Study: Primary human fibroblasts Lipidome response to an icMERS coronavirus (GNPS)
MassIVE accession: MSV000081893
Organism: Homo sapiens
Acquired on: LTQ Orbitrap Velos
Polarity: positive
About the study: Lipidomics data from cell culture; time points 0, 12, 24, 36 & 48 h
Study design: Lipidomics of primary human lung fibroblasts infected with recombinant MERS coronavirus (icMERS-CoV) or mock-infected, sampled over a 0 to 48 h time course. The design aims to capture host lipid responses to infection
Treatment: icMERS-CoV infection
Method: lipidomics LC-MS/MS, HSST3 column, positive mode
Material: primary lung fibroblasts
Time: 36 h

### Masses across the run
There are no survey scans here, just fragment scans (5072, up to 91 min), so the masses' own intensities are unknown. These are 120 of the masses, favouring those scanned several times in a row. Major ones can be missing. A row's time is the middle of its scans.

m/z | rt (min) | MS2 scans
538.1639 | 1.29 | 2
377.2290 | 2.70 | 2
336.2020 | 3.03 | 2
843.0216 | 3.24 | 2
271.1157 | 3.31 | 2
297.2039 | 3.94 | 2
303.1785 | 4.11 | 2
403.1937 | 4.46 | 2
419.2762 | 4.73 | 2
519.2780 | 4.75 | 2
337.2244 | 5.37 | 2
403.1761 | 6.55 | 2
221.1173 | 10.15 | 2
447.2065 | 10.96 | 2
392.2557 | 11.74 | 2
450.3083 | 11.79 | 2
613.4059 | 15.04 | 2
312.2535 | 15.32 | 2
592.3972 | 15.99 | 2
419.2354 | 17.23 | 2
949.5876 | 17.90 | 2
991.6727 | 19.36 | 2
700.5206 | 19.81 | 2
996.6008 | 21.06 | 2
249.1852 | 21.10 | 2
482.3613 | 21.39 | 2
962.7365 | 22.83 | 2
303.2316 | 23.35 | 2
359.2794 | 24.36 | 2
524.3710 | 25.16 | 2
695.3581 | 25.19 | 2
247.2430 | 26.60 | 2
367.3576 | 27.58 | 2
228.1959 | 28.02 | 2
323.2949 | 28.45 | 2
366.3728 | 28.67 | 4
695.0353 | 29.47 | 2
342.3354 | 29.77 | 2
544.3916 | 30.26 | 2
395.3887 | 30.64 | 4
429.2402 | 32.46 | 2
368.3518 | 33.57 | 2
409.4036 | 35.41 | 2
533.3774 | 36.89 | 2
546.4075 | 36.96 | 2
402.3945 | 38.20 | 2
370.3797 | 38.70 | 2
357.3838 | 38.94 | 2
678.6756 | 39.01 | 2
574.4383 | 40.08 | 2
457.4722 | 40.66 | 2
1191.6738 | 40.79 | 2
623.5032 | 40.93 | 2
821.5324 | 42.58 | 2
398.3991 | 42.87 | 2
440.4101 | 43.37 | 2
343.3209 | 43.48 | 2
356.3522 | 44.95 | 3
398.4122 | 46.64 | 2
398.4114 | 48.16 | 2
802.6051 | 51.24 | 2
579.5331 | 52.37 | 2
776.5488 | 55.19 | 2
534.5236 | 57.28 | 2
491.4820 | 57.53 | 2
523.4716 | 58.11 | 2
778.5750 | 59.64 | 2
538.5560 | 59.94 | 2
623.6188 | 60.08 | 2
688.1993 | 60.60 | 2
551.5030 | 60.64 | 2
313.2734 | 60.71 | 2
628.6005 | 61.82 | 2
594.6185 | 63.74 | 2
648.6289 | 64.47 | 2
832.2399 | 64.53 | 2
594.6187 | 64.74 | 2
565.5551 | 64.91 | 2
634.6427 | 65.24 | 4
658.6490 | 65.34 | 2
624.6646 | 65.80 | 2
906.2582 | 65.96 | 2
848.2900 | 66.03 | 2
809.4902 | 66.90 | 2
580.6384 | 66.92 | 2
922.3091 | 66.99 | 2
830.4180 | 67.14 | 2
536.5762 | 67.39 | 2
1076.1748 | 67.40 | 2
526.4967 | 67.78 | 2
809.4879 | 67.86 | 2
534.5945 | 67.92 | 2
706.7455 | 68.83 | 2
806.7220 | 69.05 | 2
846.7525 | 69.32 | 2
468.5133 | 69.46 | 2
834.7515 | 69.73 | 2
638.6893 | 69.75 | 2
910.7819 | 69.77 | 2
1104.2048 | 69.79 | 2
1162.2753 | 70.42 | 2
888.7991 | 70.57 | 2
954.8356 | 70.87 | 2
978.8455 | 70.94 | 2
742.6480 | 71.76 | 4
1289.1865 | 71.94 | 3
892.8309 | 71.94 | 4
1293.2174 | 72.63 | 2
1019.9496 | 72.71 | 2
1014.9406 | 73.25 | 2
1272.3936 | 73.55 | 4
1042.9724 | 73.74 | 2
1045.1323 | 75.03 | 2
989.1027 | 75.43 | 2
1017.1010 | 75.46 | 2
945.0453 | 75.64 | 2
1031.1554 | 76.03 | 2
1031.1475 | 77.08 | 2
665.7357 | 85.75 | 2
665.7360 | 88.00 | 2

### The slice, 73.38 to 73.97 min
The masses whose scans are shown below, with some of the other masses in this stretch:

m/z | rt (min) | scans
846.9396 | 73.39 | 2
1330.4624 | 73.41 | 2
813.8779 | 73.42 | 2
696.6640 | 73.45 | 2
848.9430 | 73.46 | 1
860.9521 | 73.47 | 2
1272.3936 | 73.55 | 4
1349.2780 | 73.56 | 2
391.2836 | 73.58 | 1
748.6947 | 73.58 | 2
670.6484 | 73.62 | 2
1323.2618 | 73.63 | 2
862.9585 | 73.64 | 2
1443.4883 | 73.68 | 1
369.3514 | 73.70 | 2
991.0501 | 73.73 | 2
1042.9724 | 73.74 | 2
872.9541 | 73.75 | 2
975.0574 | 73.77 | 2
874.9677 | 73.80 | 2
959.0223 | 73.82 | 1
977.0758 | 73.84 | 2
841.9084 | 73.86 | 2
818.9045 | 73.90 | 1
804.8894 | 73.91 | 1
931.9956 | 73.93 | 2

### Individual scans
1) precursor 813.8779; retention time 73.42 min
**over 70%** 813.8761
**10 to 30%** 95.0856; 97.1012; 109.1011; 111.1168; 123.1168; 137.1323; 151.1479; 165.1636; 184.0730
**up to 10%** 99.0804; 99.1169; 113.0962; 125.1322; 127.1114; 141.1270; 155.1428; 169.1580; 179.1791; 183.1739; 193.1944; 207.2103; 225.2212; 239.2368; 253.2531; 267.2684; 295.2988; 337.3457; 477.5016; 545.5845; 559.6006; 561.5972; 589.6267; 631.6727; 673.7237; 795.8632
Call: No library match. No formula scored well. Low-mass fragments fit 165.1636 C12H21+, 151.1479 C11H19+, 137.1323 C10H17+, 125.1322 C9H17+, 123.1168 C9H15+, 111.1168 C8H15+, 109.1011 C8H13+, 99.1169 C7H15+, 97.1012 C7H13+, 95.0856 C7H11+.

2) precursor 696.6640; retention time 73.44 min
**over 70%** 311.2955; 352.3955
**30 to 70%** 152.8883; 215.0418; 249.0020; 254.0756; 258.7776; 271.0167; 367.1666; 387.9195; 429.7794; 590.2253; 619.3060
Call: Ion formula probably C47H86NO2+.

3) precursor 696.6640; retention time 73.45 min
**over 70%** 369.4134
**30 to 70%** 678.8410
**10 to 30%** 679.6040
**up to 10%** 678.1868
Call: Ion formula probably C47H86NO2+. A better scan would help confirm this.

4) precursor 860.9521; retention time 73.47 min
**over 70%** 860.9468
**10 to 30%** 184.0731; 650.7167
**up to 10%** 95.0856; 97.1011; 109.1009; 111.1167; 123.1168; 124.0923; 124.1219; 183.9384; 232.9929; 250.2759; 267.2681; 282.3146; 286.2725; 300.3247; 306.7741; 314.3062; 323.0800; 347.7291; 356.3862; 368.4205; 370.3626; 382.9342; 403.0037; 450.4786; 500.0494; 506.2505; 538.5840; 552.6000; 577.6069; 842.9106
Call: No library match. No formula scored well. Low-mass fragments fit 123.1168 C9H15+, 111.1167 C8H15+, 109.1009 C8H13+, 97.1011 C7H13+, 95.0856 C7H11+.

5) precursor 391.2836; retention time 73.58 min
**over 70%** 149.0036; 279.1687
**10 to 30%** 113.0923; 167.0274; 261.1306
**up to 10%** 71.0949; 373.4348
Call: Ion formula probably C24H39O4+. A better scan would help confirm this. Much of the strong signal is not assigned to this ion.

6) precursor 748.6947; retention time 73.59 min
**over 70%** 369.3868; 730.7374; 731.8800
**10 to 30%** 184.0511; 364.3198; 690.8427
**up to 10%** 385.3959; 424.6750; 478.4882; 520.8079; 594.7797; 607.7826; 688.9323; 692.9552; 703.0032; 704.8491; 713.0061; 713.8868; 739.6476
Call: Ion formula probably C51H90NO2+. A better scan would help confirm this.

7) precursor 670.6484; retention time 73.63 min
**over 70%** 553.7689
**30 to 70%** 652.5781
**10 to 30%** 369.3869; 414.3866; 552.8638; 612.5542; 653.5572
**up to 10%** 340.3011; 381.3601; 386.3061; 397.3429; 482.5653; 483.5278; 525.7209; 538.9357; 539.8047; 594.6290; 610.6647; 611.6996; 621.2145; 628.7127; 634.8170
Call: Ion formula probably C45H84NO2+.

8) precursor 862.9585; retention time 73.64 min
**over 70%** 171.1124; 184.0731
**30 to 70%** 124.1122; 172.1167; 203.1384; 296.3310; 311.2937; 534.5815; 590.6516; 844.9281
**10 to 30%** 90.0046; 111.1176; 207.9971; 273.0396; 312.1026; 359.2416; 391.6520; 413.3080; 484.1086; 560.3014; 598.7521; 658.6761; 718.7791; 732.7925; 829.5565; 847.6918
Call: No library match. No formula scored well. Low-mass fragments fit 124.1122 C8H14N+, 111.1176 C8H15+.

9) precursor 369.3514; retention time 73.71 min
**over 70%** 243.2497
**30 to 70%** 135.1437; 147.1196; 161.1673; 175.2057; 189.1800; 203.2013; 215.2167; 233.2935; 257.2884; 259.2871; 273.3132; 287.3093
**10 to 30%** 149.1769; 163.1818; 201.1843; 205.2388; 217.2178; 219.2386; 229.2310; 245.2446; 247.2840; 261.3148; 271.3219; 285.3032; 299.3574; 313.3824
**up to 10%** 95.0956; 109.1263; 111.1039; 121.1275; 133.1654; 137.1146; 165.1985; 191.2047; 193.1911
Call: The ion is C27H45+. A better scan would help confirm this. Much of the strong signal is not assigned to this ion.

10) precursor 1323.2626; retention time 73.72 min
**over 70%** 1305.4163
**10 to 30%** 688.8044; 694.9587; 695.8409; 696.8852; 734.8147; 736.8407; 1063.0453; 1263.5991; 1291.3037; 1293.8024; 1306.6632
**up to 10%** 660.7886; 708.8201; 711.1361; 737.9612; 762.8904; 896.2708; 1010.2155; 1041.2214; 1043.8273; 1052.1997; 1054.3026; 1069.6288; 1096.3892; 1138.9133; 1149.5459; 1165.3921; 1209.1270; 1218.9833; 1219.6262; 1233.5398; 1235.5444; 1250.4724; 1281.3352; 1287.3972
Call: Ion formula probably C90H164NO4+. This ion alone may not settle the call.

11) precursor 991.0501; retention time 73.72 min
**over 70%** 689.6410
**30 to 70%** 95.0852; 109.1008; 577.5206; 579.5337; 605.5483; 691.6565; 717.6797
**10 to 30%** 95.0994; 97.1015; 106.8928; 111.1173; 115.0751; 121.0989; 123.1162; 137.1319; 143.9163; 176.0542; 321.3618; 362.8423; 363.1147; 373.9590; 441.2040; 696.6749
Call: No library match. No formula scored well. Low-mass fragments fit 137.1319 C10H17+, 123.1162 C9H15+, 111.1173 C8H15+, 109.1008 C8H13+, 97.1015 C7H13+, 95.0852 C7H11+.

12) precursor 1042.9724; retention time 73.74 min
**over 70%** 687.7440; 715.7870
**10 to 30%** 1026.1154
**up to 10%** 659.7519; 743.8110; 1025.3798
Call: Ion formula probably C67H128NO6+. A better scan would help confirm this.

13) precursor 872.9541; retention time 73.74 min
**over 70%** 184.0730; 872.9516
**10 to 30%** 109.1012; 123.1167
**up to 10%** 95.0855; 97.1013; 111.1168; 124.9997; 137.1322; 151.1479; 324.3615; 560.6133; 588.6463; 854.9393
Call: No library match. No formula scored well. Low-mass fragments fit 151.1479 C11H19+, 137.1322 C10H17+, 123.1167 C9H15+, 111.1168 C8H15+, 109.1012 C8H13+, 97.1013 C7H13+, 95.0855 C7H11+.

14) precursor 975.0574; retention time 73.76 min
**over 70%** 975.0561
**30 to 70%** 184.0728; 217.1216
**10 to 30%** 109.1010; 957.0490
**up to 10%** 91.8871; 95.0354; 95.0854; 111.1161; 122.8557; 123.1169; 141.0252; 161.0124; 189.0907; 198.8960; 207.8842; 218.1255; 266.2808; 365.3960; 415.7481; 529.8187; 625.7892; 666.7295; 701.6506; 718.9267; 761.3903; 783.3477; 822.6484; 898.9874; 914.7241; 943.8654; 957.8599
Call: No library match. No formula scored well. Neutral losses: H2O to 957.0490. Low-mass fragments fit 123.1169 C9H15+, 111.1161 C8H15+, 109.1010 C8H13+, 95.0854 C7H11+.

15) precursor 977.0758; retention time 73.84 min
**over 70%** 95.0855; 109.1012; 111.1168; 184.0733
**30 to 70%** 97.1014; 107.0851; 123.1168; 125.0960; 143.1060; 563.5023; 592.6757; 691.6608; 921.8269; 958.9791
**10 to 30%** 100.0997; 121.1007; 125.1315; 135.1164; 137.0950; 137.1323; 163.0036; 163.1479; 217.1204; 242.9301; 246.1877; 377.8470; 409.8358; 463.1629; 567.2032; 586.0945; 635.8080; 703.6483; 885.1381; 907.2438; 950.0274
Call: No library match. No formula scored well. Low-mass fragments fit 163.1479 C12H19+, 137.1323 C10H17+, 135.1164 C10H15+, 125.1315 C9H17+, 123.1168 C9H15+, 121.1007 C9H13+, 111.1168 C8H15+, 109.1012 C8H13+, 107.0851 C8H11+, 97.1014 C7H13+, 95.0855 C7H11+.

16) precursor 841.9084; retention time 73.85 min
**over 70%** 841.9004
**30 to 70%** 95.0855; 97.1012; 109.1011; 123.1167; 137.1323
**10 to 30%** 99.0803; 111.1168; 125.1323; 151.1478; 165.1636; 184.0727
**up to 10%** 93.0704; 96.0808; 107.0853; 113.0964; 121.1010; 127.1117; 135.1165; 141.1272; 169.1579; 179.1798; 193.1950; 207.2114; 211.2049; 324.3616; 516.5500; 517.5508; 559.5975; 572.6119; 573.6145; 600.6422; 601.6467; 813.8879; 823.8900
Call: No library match. No formula scored well. Low-mass fragments fit 165.1636 C12H21+, 151.1478 C11H19+, 137.1323 C10H17+, 125.1323 C9H17+, 123.1167 C9H15+, 121.1010 C9H13+, 111.1168 C8H15+, 109.1011 C8H13+, 107.0853 C8H11+, 97.1012 C7H13+, 95.0855 C7H11+.

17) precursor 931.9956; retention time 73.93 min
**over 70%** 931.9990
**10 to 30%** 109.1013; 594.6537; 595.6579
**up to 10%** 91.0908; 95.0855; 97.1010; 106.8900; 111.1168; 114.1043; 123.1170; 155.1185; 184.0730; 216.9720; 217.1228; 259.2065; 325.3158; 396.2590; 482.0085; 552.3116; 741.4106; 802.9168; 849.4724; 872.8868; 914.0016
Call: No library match. No formula scored well. Low-mass fragments fit 155.1185 C8H15N2O+, 123.1170 C9H15+, 111.1168 C8H15+, 109.1013 C8H13+, 97.1010 C7H13+, 95.0855 C7H11+.

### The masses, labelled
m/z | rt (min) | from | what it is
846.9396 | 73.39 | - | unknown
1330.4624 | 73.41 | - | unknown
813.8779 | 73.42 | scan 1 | unknown
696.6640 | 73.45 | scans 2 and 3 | tentatively C47H86NO2+
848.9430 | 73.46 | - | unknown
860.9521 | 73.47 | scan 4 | unknown
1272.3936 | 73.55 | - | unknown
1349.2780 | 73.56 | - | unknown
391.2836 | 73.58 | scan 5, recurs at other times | tentatively C24H39O4+ (the spectrum may be mixed) (perhaps background, or a peak's tail)
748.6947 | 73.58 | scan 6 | tentatively C51H90NO2+
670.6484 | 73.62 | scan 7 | tentatively C45H84NO2+
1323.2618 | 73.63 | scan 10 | tentatively C90H164NO4+
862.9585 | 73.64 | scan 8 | unknown
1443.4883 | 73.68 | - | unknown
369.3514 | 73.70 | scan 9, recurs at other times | probably C27H45+ (the spectrum may be mixed) (perhaps background, or a peak's tail)
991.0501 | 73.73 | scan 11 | unknown
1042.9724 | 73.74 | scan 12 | tentatively C67H128NO6+
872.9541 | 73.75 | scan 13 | unknown
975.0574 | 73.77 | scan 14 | unknown
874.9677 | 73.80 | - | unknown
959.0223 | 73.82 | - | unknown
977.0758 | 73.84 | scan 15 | unknown
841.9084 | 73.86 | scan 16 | unknown
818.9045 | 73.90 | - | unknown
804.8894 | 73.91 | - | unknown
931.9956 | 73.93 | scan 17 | unknown